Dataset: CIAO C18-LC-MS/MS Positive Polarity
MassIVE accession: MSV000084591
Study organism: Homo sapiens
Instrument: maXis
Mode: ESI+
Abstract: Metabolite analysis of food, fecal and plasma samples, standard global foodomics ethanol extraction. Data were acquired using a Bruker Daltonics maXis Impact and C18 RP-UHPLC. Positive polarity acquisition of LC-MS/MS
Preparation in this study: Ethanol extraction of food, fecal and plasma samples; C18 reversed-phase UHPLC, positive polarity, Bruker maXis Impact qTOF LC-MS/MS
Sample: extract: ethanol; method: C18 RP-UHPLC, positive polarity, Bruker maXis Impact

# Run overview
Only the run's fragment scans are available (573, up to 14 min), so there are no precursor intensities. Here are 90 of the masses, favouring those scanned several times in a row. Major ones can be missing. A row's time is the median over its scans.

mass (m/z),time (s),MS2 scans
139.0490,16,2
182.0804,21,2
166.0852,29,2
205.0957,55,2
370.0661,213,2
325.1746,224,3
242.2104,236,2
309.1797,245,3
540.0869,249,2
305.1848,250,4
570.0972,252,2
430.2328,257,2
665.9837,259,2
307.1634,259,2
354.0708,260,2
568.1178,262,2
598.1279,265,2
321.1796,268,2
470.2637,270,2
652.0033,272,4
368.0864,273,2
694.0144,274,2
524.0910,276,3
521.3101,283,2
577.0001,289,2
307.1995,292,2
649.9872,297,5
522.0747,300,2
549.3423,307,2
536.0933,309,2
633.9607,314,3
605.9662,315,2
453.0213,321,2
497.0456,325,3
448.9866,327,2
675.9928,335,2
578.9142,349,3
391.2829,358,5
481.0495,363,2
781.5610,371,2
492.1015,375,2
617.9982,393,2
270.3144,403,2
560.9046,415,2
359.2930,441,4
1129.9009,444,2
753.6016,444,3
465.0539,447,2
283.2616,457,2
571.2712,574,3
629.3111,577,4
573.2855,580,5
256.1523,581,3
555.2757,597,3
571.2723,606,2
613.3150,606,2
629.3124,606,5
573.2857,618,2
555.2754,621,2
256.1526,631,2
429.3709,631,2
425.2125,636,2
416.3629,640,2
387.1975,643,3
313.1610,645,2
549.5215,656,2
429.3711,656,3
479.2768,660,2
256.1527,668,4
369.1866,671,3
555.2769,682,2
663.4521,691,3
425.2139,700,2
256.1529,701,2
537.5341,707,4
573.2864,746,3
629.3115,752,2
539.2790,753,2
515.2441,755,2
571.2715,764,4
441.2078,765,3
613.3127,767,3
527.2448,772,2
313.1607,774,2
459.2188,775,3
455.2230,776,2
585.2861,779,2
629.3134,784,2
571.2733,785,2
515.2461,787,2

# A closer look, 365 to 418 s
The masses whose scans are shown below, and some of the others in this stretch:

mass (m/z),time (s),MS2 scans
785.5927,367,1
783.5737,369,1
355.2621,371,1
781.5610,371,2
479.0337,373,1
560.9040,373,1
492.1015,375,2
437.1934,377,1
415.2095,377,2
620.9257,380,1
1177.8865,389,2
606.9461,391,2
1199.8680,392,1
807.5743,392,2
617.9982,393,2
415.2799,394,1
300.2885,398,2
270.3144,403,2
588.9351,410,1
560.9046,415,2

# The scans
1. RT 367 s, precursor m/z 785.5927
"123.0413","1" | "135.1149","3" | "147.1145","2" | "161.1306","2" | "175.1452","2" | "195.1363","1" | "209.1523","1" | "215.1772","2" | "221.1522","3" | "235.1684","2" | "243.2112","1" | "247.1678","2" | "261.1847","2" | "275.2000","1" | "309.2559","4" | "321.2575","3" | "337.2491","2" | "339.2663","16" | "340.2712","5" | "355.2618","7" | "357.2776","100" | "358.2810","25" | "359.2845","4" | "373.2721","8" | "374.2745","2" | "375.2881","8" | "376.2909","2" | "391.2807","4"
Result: Ion formula C48H81O8+; adduct and structure open. (p = 1.00). Likely class: Steroids and steroid derivatives.
Peak formulas, by exact mass:
- 339.2663 C24H35O+
- 355.2618 C24H35O2+
- 357.2776 C24H37O2+
- 373.2721 C24H37O3+
- 375.2881 C24H39O3+

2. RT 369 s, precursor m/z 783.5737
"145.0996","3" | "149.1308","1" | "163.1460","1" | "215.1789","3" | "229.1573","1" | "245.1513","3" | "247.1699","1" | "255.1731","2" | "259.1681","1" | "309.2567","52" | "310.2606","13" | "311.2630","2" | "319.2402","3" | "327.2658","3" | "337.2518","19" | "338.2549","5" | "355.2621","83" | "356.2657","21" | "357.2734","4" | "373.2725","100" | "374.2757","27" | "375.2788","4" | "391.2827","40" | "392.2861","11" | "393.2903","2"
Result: [M+H]+ of C48H78O8; a weak lead is CC(CCC(=O)O)C1CCC2C3C(O)CC4CC(OC(=O)CCC(C)C5CCC6C7C(O)CC8CC(O)CCC8(C)C7CC(O)C56C)CCC4(C)C3CCC12C or something close to it. This scan alone may not settle the call. (p = 0.51).
Peak formulas, by exact mass:
- 309.2567 C23H33+
- 355.2621 C24H35O2+
- 357.2734 C24H37O2+
- 373.2725 C24H37O3+
- 391.2827 C24H39O4+
Possible structures for C48H78O8 [M+H]+ (probability):
- 0.27 CC(CCC(=O)O)C1CCC2C3C(O)CC4CC(OC(=O)CCC(C)C5CCC6C7C(O)CC8CC(O)CCC8(C)C7CC(O)C56C)CCC4(C)C3CCC12C
- 0.07 CC(CCC(=O)OC1CCC2(C)C(C1)CC(O)C1C2CC(O)C2(C)C(C(C)CCC(=O)O)CCC12)C1CCC2C3CCC4CC(O)CCC4(C)C3CC(O)C12C
- 0.05 CC(CCC(=O)OC1CCC2(C)C(C1)CC(O)C1C2CC(O)C2(C)C(C(C)CCC(=O)O)CCC12)C1CCC2C3C(O)CC4CC(O)CCC4(C)C3CCC12C
- 0.61 none of these

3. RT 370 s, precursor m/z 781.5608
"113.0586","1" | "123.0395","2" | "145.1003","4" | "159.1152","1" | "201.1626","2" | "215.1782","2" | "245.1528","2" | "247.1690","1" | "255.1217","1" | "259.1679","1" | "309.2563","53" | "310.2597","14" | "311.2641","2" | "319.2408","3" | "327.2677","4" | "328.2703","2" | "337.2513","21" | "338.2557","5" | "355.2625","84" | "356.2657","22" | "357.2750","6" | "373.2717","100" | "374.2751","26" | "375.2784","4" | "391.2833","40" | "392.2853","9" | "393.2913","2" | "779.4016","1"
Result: Ion formula C48H77O8+; adduct and structure open. (p = 1.00). Likely class: Steroids and steroid derivatives.
Peak formulas, by exact mass:
- 309.2563 C23H33+
- 337.2513 C24H33O+
- 357.2750 C24H37O2+
- 373.2717 C24H37O3+
- 391.2833 C24H39O4+

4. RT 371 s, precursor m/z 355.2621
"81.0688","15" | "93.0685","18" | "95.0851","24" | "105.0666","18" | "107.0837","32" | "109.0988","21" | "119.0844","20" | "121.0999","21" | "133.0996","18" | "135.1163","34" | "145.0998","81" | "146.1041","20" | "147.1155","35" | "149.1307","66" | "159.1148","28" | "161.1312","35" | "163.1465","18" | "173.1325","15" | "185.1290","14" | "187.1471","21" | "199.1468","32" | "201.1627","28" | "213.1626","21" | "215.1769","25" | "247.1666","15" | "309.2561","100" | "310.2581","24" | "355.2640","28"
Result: Ion formula C24H35O2+; adduct and structure open. (p = 1.00). Likely class: Steroids and steroid derivatives. May be an in-source fragment.
Peak formulas, by exact mass:
- 81.0688 C6H9+
- 93.0685 C7H9+
- 95.0851 C7H11+
- 107.0837 C8H11+
- 119.0844 C9H11+
- 121.0999 C9H13+
- 133.0996 C10H13+
- 135.1163 C10H15+
- 145.0998 C11H13+
- 147.1155 C11H15+
- 149.1307 C11H17+
- 159.1148 C12H15+ (loss of C12H20O2)
- 161.1312 C12H17+ (loss of C12H18O2)
- 163.1465 C12H19+ (loss of C12H16O2)
- 187.1471 C14H19+ (loss of C10H16O2)
- 199.1468 C15H19+ (loss of C9H16O2)
- 201.1627 C15H21+ (loss of C9H14O2)
- 213.1626 C16H21+ (loss of C8H14O2)
- 215.1769 C16H23+ (loss of C8H12O2)
- 247.1666 C16H23O2+ (loss of C8H12)
- 309.2561 C23H33+ (loss of CH2O2)

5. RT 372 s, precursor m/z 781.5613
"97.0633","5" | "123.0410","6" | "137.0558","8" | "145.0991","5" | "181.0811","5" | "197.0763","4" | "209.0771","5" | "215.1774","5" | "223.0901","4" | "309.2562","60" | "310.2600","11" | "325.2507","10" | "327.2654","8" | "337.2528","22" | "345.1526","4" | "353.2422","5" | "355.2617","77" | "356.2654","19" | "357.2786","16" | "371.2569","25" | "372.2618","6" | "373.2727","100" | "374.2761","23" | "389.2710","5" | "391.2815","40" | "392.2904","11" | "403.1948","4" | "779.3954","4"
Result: Ion formula C48H77O8+; adduct and structure open. (p = 1.00). Likely class: Steroids and steroid derivatives.
Peak formulas, by exact mass:
- 97.0633 C6H9O+
- 145.0991 C11H13+
- 215.1774 C16H23+
- 309.2562 C23H33+
- 325.2507 C23H33O+
- 327.2654 C23H35O+
- 337.2528 C17H37O6+
- 353.2422 C24H33O2+
- 355.2617 C24H35O2+
- 371.2569 C24H35O3+
- 373.2727 C24H37O3+
- 391.2815 C24H39O4+
- 392.2904 C24H40O4+•

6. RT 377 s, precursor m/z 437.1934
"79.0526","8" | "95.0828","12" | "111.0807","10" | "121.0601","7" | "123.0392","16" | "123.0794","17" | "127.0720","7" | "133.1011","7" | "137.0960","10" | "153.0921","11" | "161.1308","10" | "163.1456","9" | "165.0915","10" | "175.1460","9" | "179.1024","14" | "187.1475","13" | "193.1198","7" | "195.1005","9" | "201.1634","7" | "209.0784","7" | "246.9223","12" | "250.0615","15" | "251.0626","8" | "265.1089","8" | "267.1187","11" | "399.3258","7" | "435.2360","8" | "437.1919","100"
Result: Best ion formula, uncertain: C24H30NaO6+. This scan alone may not settle the call. (p = 0.71).
Peak formulas, by exact mass:
- 79.0526 C6H7+
- 121.0601 C6H10NaO+
- 127.0720 C5H12NaO2+
- 161.1308 C12H17+
- 163.1456 C12H19+
- 175.1460 C13H19+
- 179.1024 C9H16NaO2+
- 187.1475 C14H19+
- 193.1198 C12H17O2+
- 195.1005 C11H15O3+
- 437.1919 C24H30NaO6+ (precursor)

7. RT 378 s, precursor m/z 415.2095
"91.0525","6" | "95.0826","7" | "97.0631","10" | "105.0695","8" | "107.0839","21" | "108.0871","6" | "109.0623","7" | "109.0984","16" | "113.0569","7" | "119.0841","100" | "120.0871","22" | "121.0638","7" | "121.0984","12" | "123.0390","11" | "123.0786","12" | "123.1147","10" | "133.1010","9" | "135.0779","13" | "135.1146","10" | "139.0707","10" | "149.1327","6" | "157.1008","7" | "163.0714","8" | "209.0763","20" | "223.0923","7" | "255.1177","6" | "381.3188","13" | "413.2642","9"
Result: Ion formula C24H31O6+; adduct and structure open. This scan alone may not settle the call. (p = 0.95).
Peak formulas, by exact mass:
- 91.0525 C7H7+
- 97.0631 C6H9O+
- 105.0695 C8H9+
- 107.0839 C8H11+
- 119.0841 C9H11+
- 121.0638 C8H9O+
- 123.1147 C9H15+
- 133.1010 C10H13+
- 135.0779 C9H11O+
- 135.1146 C10H15+
- 157.1008 C12H13+

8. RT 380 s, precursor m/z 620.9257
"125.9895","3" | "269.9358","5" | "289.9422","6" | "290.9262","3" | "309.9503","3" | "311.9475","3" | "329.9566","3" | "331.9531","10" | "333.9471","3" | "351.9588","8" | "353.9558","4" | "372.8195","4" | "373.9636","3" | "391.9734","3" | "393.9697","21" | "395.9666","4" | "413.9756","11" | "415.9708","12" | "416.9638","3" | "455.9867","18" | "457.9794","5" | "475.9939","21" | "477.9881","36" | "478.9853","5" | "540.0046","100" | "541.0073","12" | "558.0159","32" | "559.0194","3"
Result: Likely inorganic or metal-containing ion. (p = 0.80)

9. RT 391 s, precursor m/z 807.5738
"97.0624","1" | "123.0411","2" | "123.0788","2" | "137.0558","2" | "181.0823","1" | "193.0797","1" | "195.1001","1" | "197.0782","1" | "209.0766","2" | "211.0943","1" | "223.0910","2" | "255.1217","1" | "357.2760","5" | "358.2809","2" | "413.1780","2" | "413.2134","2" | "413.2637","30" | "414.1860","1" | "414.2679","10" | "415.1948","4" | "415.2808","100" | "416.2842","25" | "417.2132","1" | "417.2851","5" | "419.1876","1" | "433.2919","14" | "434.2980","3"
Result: Ion formula C48H80NaO8+; adduct and structure open. (p = 1.00). Likely class: Steroids and steroid derivatives.
Peak formulas, by exact mass:
- 357.2760 C24H37O2+
- 433.2919 C26H41O5+

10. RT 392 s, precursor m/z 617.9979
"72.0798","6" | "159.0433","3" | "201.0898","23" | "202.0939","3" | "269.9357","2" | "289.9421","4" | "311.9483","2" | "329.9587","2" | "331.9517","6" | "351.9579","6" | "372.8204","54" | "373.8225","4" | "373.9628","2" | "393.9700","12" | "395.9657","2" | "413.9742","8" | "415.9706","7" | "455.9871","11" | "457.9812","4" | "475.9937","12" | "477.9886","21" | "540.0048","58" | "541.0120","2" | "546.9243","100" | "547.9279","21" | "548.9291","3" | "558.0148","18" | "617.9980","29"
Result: Likely inorganic or metal-containing ion. (p = 0.80)

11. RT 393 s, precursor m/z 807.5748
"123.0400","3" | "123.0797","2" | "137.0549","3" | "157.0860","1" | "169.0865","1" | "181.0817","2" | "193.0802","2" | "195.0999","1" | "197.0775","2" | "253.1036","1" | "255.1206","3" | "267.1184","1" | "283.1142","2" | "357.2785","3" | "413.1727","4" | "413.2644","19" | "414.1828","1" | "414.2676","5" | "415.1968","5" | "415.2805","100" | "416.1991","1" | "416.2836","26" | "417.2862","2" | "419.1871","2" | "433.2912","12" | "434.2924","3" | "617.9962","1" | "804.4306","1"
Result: Ion formula C48H80NaO8+; adduct and structure open. (p = 1.00) Likely class: Steroids and steroid derivatives.

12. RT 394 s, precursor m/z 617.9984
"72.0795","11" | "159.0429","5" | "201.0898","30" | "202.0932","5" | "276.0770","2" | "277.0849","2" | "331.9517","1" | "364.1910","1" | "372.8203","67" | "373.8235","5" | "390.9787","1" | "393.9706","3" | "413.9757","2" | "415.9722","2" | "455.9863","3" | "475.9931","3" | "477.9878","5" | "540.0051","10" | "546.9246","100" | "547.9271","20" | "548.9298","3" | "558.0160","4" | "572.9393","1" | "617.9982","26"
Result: Likely inorganic or metal-containing ion. (p = 0.80)

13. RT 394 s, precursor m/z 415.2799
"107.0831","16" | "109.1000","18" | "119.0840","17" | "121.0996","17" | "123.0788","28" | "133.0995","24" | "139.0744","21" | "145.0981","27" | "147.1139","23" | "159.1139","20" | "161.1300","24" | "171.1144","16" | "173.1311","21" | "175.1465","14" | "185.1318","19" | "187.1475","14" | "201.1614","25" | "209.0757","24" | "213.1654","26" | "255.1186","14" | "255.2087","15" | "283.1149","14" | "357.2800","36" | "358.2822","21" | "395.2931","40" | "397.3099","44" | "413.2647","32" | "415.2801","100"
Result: Ion formula C24H40NaO4+; adduct and structure open. (p = 1.00). Likely class: Steroids and steroid derivatives.
Peak formulas, by exact mass:
- 109.1000 C8H13+
- 119.0840 C9H11+
- 121.0996 C9H13+
- 133.0995 C10H13+
- 139.0744 C8H11O2+
- 161.1300 C12H17+
- 171.1144 C13H15+
- 173.1311 C13H17+
- 175.1465 C13H19+
- 185.1318 C14H17+
- 187.1475 C14H19+
- 201.1614 C15H21+
- 255.2087 C19H27+
- 415.2801 C24H40NaO4+ (precursor)

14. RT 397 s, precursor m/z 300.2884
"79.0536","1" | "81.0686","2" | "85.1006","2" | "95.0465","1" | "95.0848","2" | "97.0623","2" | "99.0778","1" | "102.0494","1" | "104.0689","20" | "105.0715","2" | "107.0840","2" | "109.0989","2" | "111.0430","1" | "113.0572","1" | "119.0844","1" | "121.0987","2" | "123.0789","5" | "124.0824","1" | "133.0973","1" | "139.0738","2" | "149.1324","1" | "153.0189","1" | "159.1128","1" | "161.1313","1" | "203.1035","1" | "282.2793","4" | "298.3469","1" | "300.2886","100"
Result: Ion formula C18H38NO2+; adduct and structure open. (p = 0.97).
Peak formulas, by exact mass:
- 79.0536 C6H7+
- 81.0686 C6H9+
- 85.1006 C6H13+
- 95.0848 C7H11+
- 104.0689 C4H10NO2+ (loss of C14H28)
- 107.0840 C8H11+
- 109.0989 C8H13+
- 119.0844 C9H11+
- 121.0987 C9H13+
- 161.1313 C12H17+
- 300.2886 C18H38NO2+ (precursor)

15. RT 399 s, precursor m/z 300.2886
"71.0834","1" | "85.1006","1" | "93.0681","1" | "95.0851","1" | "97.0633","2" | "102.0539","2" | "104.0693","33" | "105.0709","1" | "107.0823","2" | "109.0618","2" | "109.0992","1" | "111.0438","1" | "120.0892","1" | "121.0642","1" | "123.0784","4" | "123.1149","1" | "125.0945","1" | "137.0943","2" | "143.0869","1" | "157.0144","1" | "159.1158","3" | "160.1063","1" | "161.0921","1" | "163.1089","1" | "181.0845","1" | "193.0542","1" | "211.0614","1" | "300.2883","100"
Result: Ion formula C18H38NO2+; adduct and structure open. (p = 0.97).
Peak formulas, by exact mass:
- 97.0633 C6H9O+
- 102.0539 C4H8NO2+ (loss of C14H30)
- 104.0693 C4H10NO2+ (loss of C14H28)
- 137.0943 C9H13O+
- 300.2883 C18H38NO2+ (precursor)

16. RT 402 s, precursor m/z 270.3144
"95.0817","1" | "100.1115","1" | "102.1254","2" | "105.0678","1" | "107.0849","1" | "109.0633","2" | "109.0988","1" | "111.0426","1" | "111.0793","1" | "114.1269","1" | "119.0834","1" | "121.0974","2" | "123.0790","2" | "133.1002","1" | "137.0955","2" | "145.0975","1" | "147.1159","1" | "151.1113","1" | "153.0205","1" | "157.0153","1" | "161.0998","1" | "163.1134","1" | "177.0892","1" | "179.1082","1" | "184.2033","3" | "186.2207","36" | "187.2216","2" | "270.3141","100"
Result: Ion formula C18H40N+; adduct and structure open. This scan alone may not settle the call. (p = 0.97).
Peak formulas, by exact mass:
- 100.1115 C6H14N+ (loss of C12H26)
- 184.2033 C12H26N+ (loss of C6H14)
- 186.2207 C12H28N+ (loss of C6H12)
- 270.3141 C18H40N+ (precursor)

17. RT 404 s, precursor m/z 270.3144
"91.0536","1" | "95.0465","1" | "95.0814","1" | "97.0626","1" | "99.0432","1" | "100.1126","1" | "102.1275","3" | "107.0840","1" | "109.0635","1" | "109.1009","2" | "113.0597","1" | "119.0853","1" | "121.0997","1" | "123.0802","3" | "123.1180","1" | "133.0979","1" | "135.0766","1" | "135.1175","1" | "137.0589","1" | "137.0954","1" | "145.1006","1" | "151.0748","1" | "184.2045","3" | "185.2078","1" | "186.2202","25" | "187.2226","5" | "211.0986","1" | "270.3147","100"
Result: Ion formula C18H40N+; adduct and structure open. This scan alone may not settle the call. (p = 0.97).
Peak formulas, by exact mass:
- 102.1275 C6H16N+ (loss of C12H24)
- 184.2045 C12H26N+ (loss of C6H14)
- 186.2202 C12H28N+ (loss of C6H12)
- 270.3147 C18H40N+ (precursor)

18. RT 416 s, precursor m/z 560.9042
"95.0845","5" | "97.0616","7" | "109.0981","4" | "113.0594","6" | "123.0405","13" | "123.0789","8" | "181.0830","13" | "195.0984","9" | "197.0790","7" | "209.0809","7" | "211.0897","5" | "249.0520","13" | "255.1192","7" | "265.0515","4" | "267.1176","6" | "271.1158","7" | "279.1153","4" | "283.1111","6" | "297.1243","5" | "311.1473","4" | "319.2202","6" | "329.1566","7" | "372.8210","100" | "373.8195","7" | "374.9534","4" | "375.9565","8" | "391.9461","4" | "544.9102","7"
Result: Fragments with one fitting formula: 113.0594 C6H9O2+, 95.0845 C7H11+. Formula: undetermined. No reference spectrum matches.

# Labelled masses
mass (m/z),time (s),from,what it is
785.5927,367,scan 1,C48H81O8+
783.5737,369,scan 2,"tentatively CC(CCC(=O)O)C1CCC2C3C(O)CC4CC(OC(=O)CCC(C)C5CCC6C7C(O)CC8CC(O)CCC8(C)C7CC(O)C56C)CCC4(C)C3CCC12C or an isomer, C48H78O8 [M+H]+"
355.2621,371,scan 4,C24H35O2+
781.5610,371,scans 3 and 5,C48H77O8+
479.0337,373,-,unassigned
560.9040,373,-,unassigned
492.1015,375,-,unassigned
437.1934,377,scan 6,tentatively C24H30NaO6+
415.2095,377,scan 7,probably C24H31O6+
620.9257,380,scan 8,probably an inorganic or metal-containing ion
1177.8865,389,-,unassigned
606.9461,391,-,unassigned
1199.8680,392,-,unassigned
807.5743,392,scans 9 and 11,C48H80NaO8+
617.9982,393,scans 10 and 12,probably an inorganic or metal-containing ion
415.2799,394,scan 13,C24H40NaO4+
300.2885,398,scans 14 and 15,C18H38NO2+
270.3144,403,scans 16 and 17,probably C18H40N+
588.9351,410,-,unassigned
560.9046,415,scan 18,unassigned